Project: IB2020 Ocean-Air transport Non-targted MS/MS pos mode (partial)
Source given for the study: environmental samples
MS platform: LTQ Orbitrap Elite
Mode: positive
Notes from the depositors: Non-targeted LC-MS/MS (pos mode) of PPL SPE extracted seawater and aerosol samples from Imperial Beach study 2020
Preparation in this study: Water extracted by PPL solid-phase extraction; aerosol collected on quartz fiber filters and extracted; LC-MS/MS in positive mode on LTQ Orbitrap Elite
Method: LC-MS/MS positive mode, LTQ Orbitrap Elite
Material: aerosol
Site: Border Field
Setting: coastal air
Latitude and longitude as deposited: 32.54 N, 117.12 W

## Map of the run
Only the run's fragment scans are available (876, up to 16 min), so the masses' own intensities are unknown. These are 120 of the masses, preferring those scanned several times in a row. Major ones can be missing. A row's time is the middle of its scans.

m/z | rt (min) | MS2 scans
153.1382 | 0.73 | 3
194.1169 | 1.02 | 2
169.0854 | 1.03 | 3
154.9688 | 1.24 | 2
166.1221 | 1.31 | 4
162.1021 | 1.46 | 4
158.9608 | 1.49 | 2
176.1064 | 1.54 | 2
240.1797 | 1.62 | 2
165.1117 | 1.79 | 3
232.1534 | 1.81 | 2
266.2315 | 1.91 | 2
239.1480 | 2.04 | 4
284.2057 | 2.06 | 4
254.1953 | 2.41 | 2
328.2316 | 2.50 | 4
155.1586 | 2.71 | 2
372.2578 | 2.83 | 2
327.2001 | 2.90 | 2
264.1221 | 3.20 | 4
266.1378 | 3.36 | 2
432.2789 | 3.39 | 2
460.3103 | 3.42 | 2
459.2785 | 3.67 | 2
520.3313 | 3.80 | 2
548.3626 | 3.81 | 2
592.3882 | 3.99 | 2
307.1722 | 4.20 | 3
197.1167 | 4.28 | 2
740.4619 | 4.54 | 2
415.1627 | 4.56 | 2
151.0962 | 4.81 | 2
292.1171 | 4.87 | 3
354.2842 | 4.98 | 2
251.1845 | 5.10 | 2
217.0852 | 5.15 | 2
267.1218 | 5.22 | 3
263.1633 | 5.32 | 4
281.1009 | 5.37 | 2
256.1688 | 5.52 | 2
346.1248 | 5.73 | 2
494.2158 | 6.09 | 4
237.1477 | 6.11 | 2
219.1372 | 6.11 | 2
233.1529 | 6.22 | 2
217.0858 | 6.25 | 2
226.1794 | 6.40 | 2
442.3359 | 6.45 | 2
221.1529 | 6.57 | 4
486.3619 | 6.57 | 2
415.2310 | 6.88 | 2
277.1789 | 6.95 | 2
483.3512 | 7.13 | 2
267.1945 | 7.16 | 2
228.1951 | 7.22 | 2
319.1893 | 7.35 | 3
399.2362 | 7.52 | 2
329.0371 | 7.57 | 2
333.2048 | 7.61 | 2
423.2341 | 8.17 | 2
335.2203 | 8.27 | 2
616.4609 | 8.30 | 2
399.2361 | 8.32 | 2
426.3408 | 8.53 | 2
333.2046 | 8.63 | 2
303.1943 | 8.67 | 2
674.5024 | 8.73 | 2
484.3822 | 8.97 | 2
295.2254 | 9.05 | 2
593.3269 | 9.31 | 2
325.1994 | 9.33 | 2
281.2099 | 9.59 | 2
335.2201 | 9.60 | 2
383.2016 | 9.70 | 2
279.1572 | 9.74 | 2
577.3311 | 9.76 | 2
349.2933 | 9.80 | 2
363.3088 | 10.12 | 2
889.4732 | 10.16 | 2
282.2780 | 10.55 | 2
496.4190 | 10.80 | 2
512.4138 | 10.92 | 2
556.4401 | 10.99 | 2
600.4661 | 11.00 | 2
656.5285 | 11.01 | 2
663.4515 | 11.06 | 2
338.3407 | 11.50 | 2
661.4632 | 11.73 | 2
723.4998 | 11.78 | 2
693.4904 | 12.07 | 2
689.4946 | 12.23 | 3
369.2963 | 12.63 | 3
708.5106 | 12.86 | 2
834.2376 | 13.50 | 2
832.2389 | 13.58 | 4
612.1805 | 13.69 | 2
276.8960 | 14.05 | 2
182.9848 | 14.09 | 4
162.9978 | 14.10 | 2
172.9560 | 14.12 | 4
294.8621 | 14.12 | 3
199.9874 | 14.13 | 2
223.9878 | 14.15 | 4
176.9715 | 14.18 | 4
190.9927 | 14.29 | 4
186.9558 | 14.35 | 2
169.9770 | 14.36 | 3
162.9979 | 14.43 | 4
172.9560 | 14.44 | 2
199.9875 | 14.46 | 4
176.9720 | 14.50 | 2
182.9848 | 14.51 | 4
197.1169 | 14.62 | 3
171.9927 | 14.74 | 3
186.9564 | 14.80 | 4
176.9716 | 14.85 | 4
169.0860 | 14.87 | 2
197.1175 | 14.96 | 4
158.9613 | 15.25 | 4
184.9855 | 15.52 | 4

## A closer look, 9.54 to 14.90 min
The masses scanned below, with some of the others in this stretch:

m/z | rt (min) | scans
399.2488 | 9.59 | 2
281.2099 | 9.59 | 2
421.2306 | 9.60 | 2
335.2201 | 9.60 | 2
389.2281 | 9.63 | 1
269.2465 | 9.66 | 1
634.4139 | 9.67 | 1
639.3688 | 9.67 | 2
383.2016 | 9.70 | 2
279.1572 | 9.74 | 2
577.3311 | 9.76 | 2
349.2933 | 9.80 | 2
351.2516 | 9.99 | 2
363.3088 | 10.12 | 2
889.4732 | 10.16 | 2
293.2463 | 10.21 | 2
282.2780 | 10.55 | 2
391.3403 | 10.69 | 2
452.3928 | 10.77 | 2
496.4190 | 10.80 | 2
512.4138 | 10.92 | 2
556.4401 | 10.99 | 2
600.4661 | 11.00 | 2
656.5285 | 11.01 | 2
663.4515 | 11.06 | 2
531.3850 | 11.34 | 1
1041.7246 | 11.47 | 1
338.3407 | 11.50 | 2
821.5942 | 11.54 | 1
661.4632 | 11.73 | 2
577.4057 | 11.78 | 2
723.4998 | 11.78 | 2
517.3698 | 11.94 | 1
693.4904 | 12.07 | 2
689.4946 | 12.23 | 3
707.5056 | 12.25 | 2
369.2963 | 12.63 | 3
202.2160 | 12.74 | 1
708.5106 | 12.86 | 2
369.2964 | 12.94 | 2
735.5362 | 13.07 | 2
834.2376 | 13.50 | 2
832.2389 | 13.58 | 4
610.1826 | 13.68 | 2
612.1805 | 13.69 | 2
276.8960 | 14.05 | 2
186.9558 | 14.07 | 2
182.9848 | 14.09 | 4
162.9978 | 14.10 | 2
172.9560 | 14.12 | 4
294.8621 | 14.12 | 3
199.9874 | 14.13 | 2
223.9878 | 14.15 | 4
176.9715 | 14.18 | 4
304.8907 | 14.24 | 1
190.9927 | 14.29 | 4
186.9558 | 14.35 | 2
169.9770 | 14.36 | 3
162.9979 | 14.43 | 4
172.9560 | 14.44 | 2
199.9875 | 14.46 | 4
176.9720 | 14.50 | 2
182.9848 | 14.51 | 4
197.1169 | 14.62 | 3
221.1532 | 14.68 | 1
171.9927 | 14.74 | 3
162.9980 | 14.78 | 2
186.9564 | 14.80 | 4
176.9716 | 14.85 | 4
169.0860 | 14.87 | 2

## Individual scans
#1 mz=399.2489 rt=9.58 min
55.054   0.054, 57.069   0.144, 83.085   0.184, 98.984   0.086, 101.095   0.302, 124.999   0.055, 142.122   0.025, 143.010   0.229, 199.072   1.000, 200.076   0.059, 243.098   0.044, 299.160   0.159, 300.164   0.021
C18H39O7P, seen as [M+H]+. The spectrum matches Tri(butoxyethyl)phosphate, CCCCOCCOP(=O)(OCCOCCCC)OCCOCCCC (MSI level 2).
Peak formulas, by exact mass: 57.069 = C4H9+ | 83.085 = C6H11+ | 98.984 = H4O4P+ | 101.095 = C6H13O+ | 124.999 = C2H6O4P+ | 143.010 = C2H8O5P+ | 199.072 = C6H16O5P+ | 243.098 = C8H20O6P+ | 299.160 = C12H28O6P+

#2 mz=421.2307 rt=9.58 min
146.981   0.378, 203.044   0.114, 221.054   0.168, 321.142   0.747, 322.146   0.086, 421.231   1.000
Comes out with scan 1, and the two masses fit one molecule, C18H39O7P, as [M+H]+ there and [M+Na]+ here. So this ion is probably C18H39NaO7P+.
Possible structures for C18H39O7P [M+Na]+ (probability): Tri(butoxyethyl)phosphate, CCCCOCCOP(=O)(OCCOCCCC)OCCOCCCC 0.17 | not listed 0.83
Peak formulas, by exact mass: 146.981 = C2H5NaO4P+ | 203.044 = C6H13NaO4P+ | 221.054 = C6H15NaO5P+ | 321.142 = C12H27NaO6P+ | 421.231 = C18H39NaO7P+ precursor

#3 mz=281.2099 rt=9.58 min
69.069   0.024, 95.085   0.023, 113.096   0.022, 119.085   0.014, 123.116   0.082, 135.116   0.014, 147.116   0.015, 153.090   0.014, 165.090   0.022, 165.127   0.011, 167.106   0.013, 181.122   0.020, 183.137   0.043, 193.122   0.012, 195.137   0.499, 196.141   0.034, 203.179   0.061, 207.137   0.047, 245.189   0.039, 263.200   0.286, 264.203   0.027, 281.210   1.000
Ion formula C17H29O3+; adduct and structure open. (p = 1.00).
Peak formulas, by exact mass: 69.069 = C5H9+ | 95.085 = C7H11+ | 113.096 = C7H13O+ | 123.116 = C9H15+ | 165.090 = C10H13O2+ | 181.122 = C11H17O2+ | 183.137 = C11H19O2+ (C6H10O lost) | 195.137 = C12H19O2+ (C5H10O lost) | 203.179 = C15H23+ (C2H6O3 lost) | 207.137 = C13H19O2+ (C4H10O lost) | 245.189 = C17H25O+ (2 H2O lost) | 263.200 = C17H27O2+ (H2O lost) | 281.210 = C17H29O3+ precursor

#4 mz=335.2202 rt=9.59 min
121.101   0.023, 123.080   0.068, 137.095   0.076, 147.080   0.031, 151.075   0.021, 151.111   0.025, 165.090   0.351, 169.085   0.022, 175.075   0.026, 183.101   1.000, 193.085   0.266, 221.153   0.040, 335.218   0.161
Likely formula C20H30O4 ([M+H]+, ion C20H31O4+). (p = 0.76).
Peak formulas, by exact mass: 123.080 = C8H11O+ | 137.095 = C9H13O+ | 165.090 = C10H13O2+ | 183.101 = C10H15O3+ | 193.085 = C11H13O3+ | 221.153 = C14H21O2+ | 335.218 = C20H31O4+ precursor

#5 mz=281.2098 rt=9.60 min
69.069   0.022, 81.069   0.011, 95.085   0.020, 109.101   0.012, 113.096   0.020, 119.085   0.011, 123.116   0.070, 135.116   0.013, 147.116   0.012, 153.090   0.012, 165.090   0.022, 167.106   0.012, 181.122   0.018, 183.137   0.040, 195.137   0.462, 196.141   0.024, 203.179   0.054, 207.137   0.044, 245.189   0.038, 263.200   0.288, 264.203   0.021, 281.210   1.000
Ion formula C17H29O3+; adduct and structure open. (p = 1.00).
Peak formulas, by exact mass: 69.069 = C5H9+ | 95.085 = C7H11+ | 113.096 = C7H13O+ | 123.116 = C9H15+ | 165.090 = C10H13O2+ | 183.137 = C11H19O2+ (C6H10O lost) | 195.137 = C12H19O2+ (C5H10O lost) | 203.179 = C15H23+ (C2H6O3 lost) | 207.137 = C13H19O2+ (C4H10O lost) | 245.189 = C17H25O+ (2 H2O lost) | 263.200 = C17H27O2+ (H2O lost) | 281.210 = C17H29O3+ precursor

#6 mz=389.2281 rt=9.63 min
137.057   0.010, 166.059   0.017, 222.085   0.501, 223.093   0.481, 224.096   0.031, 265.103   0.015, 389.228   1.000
Likely formula C21H34O5 ([M+Na]+, ion C21H34NaO5+). (p = 0.88).
Peak formulas, by exact mass: 223.093 = C10H16NaO4+ | 389.228 = C21H34NaO5+ precursor

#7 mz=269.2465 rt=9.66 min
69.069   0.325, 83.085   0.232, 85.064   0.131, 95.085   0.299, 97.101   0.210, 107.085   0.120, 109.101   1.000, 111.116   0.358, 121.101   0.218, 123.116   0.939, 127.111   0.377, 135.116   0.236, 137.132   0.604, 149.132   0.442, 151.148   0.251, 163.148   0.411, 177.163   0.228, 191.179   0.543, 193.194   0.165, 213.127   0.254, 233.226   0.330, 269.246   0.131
Likely formula C17H32O2 ([M+H]+, ion C17H33O2+). (p = 0.83).
Peak formulas, by exact mass: 69.069 = C5H9+ | 83.085 = C6H11+ | 85.064 = C5H9O+ | 95.085 = C7H11+ | 97.101 = C7H13+ | 107.085 = C8H11+ | 109.101 = C8H13+ | 111.116 = C8H15+ | 121.101 = C9H13+ | 123.116 = C9H15+ | 127.111 = C8H15O+ | 135.116 = C10H15+ | 137.132 = C10H17+ | 151.148 = C11H19+ | 191.179 = C14H23+ | 193.194 = C14H25+ (C3H8O2 lost) | 233.226 = C17H29+ (2 H2O lost) | 269.246 = C17H33O2+ precursor

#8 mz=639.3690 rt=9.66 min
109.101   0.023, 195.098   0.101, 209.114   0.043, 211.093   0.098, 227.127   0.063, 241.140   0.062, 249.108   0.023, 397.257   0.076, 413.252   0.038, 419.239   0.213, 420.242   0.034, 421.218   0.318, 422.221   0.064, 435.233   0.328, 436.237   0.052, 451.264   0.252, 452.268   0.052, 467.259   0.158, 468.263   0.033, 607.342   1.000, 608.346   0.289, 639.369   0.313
Likely formula C32H56O11 ([M+Na]+, ion C32H56NaO11+). (p = 0.94).
Peak formulas, by exact mass: 195.098 = C9H16NaO3+ | 209.114 = C10H18NaO3+ | 211.093 = C9H16NaO4+ | 227.127 = C12H19O4+ | 241.140 = C11H22NaO4+ | 397.257 = C22H37O6+ | 419.239 = C22H36NaO6+ | 421.218 = C21H34NaO7+ | 435.233 = C22H36NaO7+ | 451.264 = C23H40NaO7+ | 467.259 = C23H40NaO8+ | 607.342 = C31H52NaO10+ (CH4O lost) | 639.369 = C32H56NaO11+ precursor

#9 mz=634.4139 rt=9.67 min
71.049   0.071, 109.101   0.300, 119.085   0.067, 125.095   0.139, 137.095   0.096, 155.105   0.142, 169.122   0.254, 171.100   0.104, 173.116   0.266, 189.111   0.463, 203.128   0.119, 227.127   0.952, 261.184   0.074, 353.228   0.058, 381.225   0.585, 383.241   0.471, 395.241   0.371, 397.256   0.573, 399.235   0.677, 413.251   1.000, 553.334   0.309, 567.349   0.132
Elutes with scan 8, and together they fit one molecule, C32H56O11, as [M+Na]+ there and [M+NH4]+ here. So this ion is probably C32H60NO11+.
Peak formulas, by exact mass: 71.049 = C4H7O+ | 109.101 = C8H13+ | 119.085 = C9H11+ | 125.095 = C8H13O+ | 137.095 = C9H13O+ | 155.105 = C9H15O2+ | 169.122 = C10H17O2+ | 171.100 = C9H15O3+ | 173.116 = C9H17O3+ | 189.111 = C9H17O4+ | 203.128 = C10H19O4+ | 227.127 = C12H19O4+ | 261.184 = C17H25O2+ | 383.241 = C21H35O6+ | 397.256 = C22H37O6+ | 399.235 = C21H35O7+ | 413.251 = C22H37O7+ | 553.334 = C30H49O9+ | 567.349 = C31H51O9+

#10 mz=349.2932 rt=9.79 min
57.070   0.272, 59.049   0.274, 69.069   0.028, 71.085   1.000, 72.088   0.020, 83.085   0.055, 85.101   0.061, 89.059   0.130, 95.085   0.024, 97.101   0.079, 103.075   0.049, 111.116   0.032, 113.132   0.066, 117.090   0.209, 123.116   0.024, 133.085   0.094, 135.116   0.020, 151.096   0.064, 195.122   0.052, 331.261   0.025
Likely formula C19H40O5 ([M+H]+, ion C19H41O5+). (p = 0.99).
Peak formulas, by exact mass: 57.070 = C4H9+ | 59.049 = C3H7O+ | 71.085 = C5H11+ | 83.085 = C6H11+ | 85.101 = C6H13+ | 97.101 = C7H13+ | 103.075 = C5H11O2+ | 113.132 = C8H17+ | 117.090 = C6H13O2+ | 151.096 = C6H15O4+ | 195.122 = C8H19O5+

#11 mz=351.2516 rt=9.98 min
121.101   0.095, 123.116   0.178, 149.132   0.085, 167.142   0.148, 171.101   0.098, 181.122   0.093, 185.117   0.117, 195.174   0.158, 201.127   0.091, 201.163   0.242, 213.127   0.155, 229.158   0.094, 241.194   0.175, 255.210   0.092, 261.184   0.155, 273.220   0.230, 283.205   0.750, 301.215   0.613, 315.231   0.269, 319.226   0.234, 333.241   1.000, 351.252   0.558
Ion formula C21H35O4+; adduct and structure open. (p = 1.00). Likely class: Prenol lipids.
Peak formulas, by exact mass: 121.101 = C9H13+ | 123.116 = C9H15+ | 149.132 = C11H17+ | 167.142 = C11H19O+ | 171.101 = C9H15O3+ | 181.122 = C11H17O2+ | 185.117 = C10H17O3+ | 195.174 = C13H23O+ | 201.163 = C15H21+ | 241.194 = C18H25+ | 255.210 = C19H27+ | 261.184 = C17H25O2+ (C4H10O2 lost) | 273.220 = C19H29O+ (C2H6O3 lost) | 283.205 = C20H27O+ | 301.215 = C20H29O2+ | 315.231 = C21H31O2+ (2 H2O lost) | 319.226 = C20H31O3+ (CH4O lost) | 333.241 = C21H33O3+ (H2O lost) | 351.252 = C21H35O4+ precursor

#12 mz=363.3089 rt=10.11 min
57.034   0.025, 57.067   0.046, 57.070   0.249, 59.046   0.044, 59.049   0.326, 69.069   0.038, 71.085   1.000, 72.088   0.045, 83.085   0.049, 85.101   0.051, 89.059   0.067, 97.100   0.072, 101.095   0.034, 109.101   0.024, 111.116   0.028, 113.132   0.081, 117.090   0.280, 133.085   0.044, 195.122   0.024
Likely formula C20H42O5 ([M+H]+, ion C20H43O5+). (p = 0.99). Likely class: Organooxygen compounds.
Possible structures for C20H42O5 [M+H]+ (probability): CCCCC(CC)COCC(C)OCC(C)OCC(C)OCC(C)O 0.24 | CCCCCCCCOCC(C)OCC(C)OCC(C)OCC(C)O 0.18 | CCCCC(CC)COC(C)COC(C)COC(C)COC(C)CO 0.06 | 3,6,9,12-Tetraoxatetracosan-1-ol, CCCCCCCCCCCCOCCOCCOCCOCCO 0.06 | 2-[2-[2-(2-octoxypropoxy)propoxy]propoxy]propan-1-ol, CCCCCCCCOC(C)COC(C)COC(C)COC(C)CO 0.05 | not listed 0.41
Peak formulas, by exact mass: 57.070 = C4H9+ | 59.049 = C3H7O+ | 71.085 = C5H11+ | 83.085 = C6H11+ | 85.101 = C6H13+ | 97.100 = C7H13+ | 113.132 = C8H17+ | 117.090 = C6H13O2+

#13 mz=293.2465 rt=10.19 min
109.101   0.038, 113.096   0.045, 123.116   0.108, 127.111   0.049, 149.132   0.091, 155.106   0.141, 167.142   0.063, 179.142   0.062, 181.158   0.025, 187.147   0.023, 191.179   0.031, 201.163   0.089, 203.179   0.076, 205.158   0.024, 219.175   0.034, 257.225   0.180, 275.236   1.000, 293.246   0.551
Likely formula C19H32O2 ([M+H]+, ion C19H33O2+). (p = 0.90).
Peak formulas, by exact mass: 113.096 = C7H13O+ | 123.116 = C9H15+ | 127.111 = C8H15O+ | 149.132 = C11H17+ | 155.106 = C9H15O2+ | 167.142 = C11H19O+ | 179.142 = C12H19O+ | 203.179 = C15H23+ (C4H10O2 lost) | 257.225 = C19H29+ (2 H2O lost) | 275.236 = C19H31O+ (H2O lost) | 293.246 = C19H33O2+ precursor

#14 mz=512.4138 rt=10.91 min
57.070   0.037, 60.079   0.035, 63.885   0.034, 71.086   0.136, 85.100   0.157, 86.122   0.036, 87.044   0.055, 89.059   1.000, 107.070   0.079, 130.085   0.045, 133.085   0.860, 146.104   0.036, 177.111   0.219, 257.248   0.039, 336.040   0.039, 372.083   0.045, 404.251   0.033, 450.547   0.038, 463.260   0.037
Likely formula C26H54O8 ([M+NH4]+, ion C26H58NO8+). (p = 0.92).
Possible structures for C26H54O8 [M+NH4]+ (probability): Dodecylheptaglycol, CCCCCCCCCCCCOCCOCCOCCOCCOCCOCCOCCO 0.32 | CCCCCCCCCCC(C)OCCOCCOCCOCCOCCOCCOCCO (in silico) 0.04 | not listed 0.64
Peak formulas, by exact mass: 71.086 = C5H11+ | 85.100 = C6H13+ | 87.044 = C4H7O2+ | 89.059 = C4H9O2+ | 107.070 = C4H11O3+ | 133.085 = C6H13O3+ | 177.111 = C8H17O4+

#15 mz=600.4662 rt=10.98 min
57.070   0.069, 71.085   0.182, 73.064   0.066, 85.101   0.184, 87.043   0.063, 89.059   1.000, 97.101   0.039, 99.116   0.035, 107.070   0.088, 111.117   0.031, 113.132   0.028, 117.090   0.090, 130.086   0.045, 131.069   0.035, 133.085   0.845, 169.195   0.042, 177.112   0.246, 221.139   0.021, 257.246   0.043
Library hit: Polidocanol; C30H62O10; [M+NH4]+; CCCCCCCCCCCCOCCOCCOCCOCCOCCOCCOCCOCCOCCO. The spectrum does not place double bonds or branches.
Peak formulas, by exact mass: 57.070 = C4H9+ | 71.085 = C5H11+ | 73.064 = C4H9O+ | 85.101 = C6H13+ | 87.043 = C4H7O2+ | 89.059 = C4H9O2+ | 97.101 = C7H13+ | 99.116 = C7H15+ | 107.070 = C4H11O3+ | 111.117 = C8H15+ | 113.132 = C8H17+ | 117.090 = C6H13O2+ | 131.069 = C6H11O3+ | 133.085 = C6H13O3+ | 169.195 = C12H25+ | 177.112 = C8H17O4+ | 257.246 = C16H33O2+

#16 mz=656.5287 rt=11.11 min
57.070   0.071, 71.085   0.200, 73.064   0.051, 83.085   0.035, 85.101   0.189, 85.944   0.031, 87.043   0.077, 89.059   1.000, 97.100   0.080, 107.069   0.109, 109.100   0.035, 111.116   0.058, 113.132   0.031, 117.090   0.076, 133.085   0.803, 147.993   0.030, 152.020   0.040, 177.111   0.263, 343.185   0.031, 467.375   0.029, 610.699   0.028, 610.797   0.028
Likely formula C34H70O10 ([M+NH4]+, ion C34H74NO10+). (p = 0.95). Likely class: Organooxygen compounds.
Possible structures for C34H70O10 [M+NH4]+ (probability): CCCCCCCCCCCCCCCCOCCOCCOCCOCCOCCOCCOCCOCCOCCO 0.57 | not listed 0.43
Peak formulas, by exact mass: 57.070 = C4H9+ | 71.085 = C5H11+ | 73.064 = C4H9O+ | 85.101 = C6H13+ | 87.043 = C4H7O2+ | 97.100 = C7H13+ | 107.069 = C4H11O3+ | 111.116 = C8H15+ | 117.090 = C6H13O2+

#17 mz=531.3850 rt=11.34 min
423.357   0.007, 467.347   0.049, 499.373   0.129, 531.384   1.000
Ion formula C27H56NaO8+; adduct and structure open. This ion alone may not settle the call.

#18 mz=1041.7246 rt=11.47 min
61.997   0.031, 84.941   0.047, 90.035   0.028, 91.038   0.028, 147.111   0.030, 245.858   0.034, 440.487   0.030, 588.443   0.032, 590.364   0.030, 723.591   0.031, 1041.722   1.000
Best ion formula, uncertain: C52H106NaO18+. This ion alone may not settle the call.

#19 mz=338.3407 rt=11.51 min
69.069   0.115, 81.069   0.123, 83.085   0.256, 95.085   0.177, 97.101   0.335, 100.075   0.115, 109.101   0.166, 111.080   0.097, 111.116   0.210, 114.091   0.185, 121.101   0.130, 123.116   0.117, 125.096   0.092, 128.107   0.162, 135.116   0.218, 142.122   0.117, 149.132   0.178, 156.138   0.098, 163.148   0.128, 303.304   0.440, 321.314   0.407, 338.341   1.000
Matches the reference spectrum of FA 22:1 amide: C22H43NO, ion [M+H]+. Compound class: fatty acid amide.
Peak formulas, by exact mass: 81.069 = C6H9+ | 83.085 = C6H11+ | 95.085 = C7H11+ | 97.101 = C7H13+ | 100.075 = C5H10NO+ | 109.101 = C8H13+ | 111.080 = C7H11O+ | 111.116 = C8H15+ | 114.091 = C6H12NO+ | 121.101 = C9H13+ | 123.116 = C9H15+ | 125.096 = C8H13O+ | 128.107 = C7H14NO+ | 135.116 = C10H15+ | 142.122 = C8H16NO+ | 149.132 = C11H17+ | 156.138 = C9H18NO+ | 163.148 = C12H19+ | 303.304 = C22H39+ (H2O + NH3 lost) | 321.314 = C22H41O+ (NH3 lost) | 338.341 = C22H44NO+ precursor

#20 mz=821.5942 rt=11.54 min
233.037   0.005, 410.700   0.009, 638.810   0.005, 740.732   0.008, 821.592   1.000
Ion formula C42H86NaO13+; adduct and structure open. This ion alone may not settle the call.

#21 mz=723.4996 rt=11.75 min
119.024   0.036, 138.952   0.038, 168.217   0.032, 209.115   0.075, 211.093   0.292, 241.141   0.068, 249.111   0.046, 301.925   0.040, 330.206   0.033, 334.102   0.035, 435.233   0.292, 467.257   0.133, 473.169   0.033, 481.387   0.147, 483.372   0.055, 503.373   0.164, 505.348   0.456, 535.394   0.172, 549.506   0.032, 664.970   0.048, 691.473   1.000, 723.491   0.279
Likely formula C39H72O10 ([M+Na]+, ion C39H72NaO10+). (p = 0.91). Likely class: Glycerolipids.
Peak formulas, by exact mass: 211.093 = C9H16NaO4+ | 241.141 = C11H22NaO4+ | 249.111 = C14H17O4+ | 435.233 = C22H36NaO7+ | 481.387 = C29H53O5+ | 505.348 = C28H50NaO6+ | 535.394 = C30H56NaO6+ | 691.473 = C38H68NaO9+ (CH4O lost) | 723.491 = C39H72NaO10+ precursor

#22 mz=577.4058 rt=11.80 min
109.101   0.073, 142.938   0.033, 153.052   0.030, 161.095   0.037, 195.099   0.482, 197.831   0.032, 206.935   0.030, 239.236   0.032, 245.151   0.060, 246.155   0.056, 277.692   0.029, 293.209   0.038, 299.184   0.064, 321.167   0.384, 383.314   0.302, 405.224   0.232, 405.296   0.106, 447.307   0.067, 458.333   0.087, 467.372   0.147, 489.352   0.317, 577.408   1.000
Likely formula C32H58O7 ([M+Na]+, ion C32H58NaO7+). (p = 0.95). Likely class: Glycerolipids.
Peak formulas, by exact mass: 109.101 = C8H13+ | 153.052 = C6H10NaO3+ | 161.095 = C11H13O+ | 195.099 = C9H16NaO3+ | 239.236 = C16H31O+ | 245.151 = C14H22NaO2+ | 299.184 = C16H27O5+ | 321.167 = C16H26NaO5+ | 383.314 = C23H43O4+ | 405.224 = C21H34NaO6+ | 405.296 = C23H42NaO4+ | 447.307 = C25H44NaO5+ | 467.372 = C28H51O5+ | 489.352 = C28H50NaO5+ (C4H8O2 lost) | 577.408 = C32H58NaO7+ precursor

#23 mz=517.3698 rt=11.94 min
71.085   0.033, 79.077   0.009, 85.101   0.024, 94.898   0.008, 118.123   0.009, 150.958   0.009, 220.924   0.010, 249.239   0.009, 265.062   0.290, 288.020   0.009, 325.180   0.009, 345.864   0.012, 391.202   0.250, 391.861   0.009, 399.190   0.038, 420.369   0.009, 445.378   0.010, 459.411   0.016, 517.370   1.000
By mass alone: 85.101 C6H13+, 71.085 C5H11+.

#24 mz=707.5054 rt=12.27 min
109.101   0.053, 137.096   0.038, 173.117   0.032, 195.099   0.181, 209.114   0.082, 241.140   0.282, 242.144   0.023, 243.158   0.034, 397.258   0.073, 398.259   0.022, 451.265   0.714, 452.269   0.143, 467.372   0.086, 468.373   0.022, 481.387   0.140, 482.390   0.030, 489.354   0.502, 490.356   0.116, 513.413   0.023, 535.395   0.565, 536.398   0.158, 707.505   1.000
Likely formula C39H72O9 ([M+Na]+, ion C39H72NaO9+). (p = 0.83).
Peak formulas, by exact mass: 109.101 = C8H13+ | 137.096 = C9H13O+ | 173.117 = C9H17O3+ | 195.099 = C9H16NaO3+ | 209.114 = C10H18NaO3+ | 241.140 = C11H22NaO4+ | 243.158 = C13H23O4+ | 397.258 = C22H37O6+ | 451.265 = C23H40NaO7+ | 467.372 = C28H51O5+ | 481.387 = C29H53O5+ | 489.354 = C28H50NaO5+ | 535.395 = C30H56NaO6+ | 707.505 = C39H72NaO9+ precursor

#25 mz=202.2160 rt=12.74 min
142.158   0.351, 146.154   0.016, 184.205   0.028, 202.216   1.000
Likely formula C12H27NO ([M+H]+, ion C12H28NO+). (p = 0.87).
Peak formulas, by exact mass: 142.158 = C9H20N+ (C3H8O lost) | 146.154 = C8H20NO+ (C4H8 lost) | 184.205 = C12H26N+ (H2O lost) | 202.216 = C12H28NO+ precursor

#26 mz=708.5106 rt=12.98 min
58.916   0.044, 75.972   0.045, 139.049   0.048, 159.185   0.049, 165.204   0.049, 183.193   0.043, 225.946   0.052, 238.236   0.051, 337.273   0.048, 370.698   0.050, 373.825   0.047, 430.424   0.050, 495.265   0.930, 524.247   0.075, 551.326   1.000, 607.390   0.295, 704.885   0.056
Candidate ion formulas, none certain: C37H71N3NaO8+ 0.08.

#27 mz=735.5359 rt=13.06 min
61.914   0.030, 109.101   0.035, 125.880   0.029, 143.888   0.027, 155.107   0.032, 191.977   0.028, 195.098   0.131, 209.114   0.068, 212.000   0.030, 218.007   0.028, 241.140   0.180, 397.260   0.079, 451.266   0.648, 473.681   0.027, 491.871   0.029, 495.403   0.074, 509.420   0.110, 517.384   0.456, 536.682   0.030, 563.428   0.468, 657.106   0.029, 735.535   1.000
Best ion formula, uncertain: C41H76NaO9+. (p = 0.66).
Peak formulas, by exact mass: 109.101 = C8H13+ | 155.107 = C9H15O2+ | 195.098 = C9H16NaO3+ | 209.114 = C10H18NaO3+ | 241.140 = C11H22NaO4+ | 451.266 = C23H40NaO7+ | 495.403 = C30H55O5+ | 517.384 = C30H54NaO5+ | 563.428 = C34H59O6+ | 735.535 = C41H76NaO9+ precursor

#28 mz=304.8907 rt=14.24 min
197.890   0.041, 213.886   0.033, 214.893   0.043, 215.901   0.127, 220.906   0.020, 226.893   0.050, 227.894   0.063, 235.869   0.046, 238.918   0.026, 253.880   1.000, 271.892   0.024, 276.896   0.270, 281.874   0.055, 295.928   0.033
Likely inorganic or metal-containing ion. (p = 0.80)

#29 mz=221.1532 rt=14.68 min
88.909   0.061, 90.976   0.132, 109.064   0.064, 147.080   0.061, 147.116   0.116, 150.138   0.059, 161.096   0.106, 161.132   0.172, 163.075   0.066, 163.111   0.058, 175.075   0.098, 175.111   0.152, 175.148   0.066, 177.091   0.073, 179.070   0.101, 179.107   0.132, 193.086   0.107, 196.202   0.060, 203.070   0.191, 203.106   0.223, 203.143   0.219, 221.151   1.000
Ion formula C14H21O2+; adduct and structure open. (p = 0.99).
Peak formulas, by exact mass: 109.064 = C7H9O+ | 147.080 = C10H11O+ (C4H10O lost) | 147.116 = C11H15+ (C3H6O2 lost) | 161.096 = C11H13O+ (C3H8O lost) | 161.132 = C12H17+ (C2H4O2 lost) | 163.075 = C10H11O2+ (C4H10 lost) | 163.111 = C11H15O+ (C3H6O lost) | 175.111 = C12H15O+ (C2H6O lost) | 175.148 = C13H19+ (CH2O2 lost) | 177.091 = C11H13O2+ (C3H8 lost) | 179.107 = C11H15O2+ (C3H6 lost) | 203.143 = C14H19O+ (H2O lost) | 221.151 = C14H21O2+ precursor

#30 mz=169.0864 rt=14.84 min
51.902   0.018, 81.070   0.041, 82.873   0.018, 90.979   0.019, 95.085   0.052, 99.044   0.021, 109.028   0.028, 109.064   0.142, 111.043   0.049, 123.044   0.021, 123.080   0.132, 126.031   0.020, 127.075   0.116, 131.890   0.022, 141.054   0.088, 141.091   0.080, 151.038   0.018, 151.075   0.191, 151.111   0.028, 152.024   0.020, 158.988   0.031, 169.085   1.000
Precursor loses H2O to 151.075, C2H2O to 127.075, CH2O2 to 123.080, C2H4O2 to 109.064. By mass alone: 151.075 C9H11O2+, 141.091 C8H13O2+, 141.054 C7H9O3+, 127.075 C7H11O2+, 123.080 C8H11O+, 123.044 C7H7O2+, 111.043 C6H7O2+, 109.064 C7H9O+, 109.028 C6H5O2+, 99.044 C5H7O2+, 95.085 C7H11+, 81.070 C6H9+.

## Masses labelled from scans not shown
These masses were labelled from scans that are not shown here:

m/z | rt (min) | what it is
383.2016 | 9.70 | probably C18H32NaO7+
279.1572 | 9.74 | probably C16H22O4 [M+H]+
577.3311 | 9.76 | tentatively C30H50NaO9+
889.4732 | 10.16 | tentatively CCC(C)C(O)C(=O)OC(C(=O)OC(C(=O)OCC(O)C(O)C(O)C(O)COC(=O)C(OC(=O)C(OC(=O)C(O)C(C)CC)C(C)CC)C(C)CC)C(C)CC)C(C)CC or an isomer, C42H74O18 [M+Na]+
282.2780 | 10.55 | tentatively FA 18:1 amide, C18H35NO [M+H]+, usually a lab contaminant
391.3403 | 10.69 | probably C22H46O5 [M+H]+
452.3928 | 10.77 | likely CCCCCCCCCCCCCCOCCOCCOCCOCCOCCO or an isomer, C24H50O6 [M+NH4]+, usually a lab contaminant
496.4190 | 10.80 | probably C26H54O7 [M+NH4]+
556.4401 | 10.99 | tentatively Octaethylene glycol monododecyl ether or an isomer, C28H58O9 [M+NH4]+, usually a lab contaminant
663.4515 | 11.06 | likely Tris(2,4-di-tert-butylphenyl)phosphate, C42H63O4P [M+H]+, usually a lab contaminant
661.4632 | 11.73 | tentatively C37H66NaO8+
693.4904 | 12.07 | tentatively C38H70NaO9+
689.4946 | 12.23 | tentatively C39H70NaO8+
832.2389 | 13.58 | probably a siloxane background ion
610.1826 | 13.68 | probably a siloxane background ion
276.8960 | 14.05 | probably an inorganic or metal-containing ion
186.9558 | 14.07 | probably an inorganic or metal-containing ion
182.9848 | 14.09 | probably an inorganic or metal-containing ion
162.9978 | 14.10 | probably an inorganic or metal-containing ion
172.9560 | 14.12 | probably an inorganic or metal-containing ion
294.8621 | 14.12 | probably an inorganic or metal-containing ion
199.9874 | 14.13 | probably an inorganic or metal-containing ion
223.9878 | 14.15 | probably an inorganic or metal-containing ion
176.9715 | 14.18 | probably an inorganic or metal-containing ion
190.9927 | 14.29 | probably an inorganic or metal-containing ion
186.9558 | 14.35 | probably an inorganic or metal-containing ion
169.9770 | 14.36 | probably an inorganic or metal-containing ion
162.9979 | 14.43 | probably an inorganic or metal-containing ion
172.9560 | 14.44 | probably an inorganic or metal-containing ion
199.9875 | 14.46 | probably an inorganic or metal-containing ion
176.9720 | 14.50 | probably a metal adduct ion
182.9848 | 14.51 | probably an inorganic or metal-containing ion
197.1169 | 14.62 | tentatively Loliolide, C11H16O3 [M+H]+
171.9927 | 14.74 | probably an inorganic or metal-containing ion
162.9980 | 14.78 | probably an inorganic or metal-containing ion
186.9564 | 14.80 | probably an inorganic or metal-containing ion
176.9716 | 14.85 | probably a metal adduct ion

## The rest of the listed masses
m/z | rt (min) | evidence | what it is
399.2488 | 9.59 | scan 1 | putatively Tri(butoxyethyl)phosphate, C18H39O7P [M+H]+, usually a lab contaminant
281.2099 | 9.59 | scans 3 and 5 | C17H29O3+
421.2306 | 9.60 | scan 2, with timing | probably [M+Na]+ of the molecule that gives 399.2488 (putatively Tri(butoxyethyl)phosphate), usually a lab contaminant
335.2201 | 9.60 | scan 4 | probably C20H30O4 [M+H]+
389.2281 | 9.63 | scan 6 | probably C21H34O5 [M+Na]+
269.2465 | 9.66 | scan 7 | probably C17H32O2 [M+H]+
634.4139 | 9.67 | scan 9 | probably C32H56O11 [M+NH4]+
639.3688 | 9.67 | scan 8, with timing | probably [M+Na]+ of the molecule that gives 634.4139 (C32H56O11)
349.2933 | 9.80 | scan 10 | probably C19H40O5 [M+H]+
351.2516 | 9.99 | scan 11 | C21H35O4+
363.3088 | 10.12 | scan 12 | probably C20H42O5 [M+H]+
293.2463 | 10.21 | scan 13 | probably C19H32O2 [M+H]+
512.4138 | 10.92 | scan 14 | probably C26H54O8 [M+NH4]+, in a PEG-type series, so probably a contaminant
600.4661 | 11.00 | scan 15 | putatively Polidocanol or an isomer, C30H62O10 [M+NH4]+, usually a lab contaminant
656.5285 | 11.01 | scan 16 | probably C34H70O10 [M+NH4]+
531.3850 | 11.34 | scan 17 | probably C27H56NaO8+
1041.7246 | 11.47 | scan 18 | tentatively C52H106NaO18+
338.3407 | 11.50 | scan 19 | putatively FA 22:1 amide, C22H43NO [M+H]+, usually a lab contaminant
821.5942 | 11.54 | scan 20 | probably C42H86NaO13+
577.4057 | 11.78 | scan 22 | probably C32H58O7 [M+Na]+
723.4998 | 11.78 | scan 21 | probably C39H72O10 [M+Na]+
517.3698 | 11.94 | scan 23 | not assigned
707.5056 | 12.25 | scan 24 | probably C39H72O9 [M+Na]+
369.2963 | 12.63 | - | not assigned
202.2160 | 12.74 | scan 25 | probably C12H27NO [M+H]+
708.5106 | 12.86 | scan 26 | not assigned
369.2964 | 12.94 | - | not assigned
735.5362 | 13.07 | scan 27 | tentatively C41H76NaO9+
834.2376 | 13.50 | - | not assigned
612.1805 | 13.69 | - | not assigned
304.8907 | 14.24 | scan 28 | probably an inorganic or metal-containing ion
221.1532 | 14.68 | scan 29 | C14H21O2+
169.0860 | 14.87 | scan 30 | not assigned

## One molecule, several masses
- At 9.59 min, 2 masses probably come from one molecule, putatively Tri(butoxyethyl)phosphate (C18H39O7P), usually a lab contaminant: 399.2488 [M+H]+ and 421.2306 [M+Na]+.
- At 9.67 min, 2 masses probably come from one molecule, C32H56O11: 634.4139 [M+NH4]+ and 639.3688 [M+Na]+.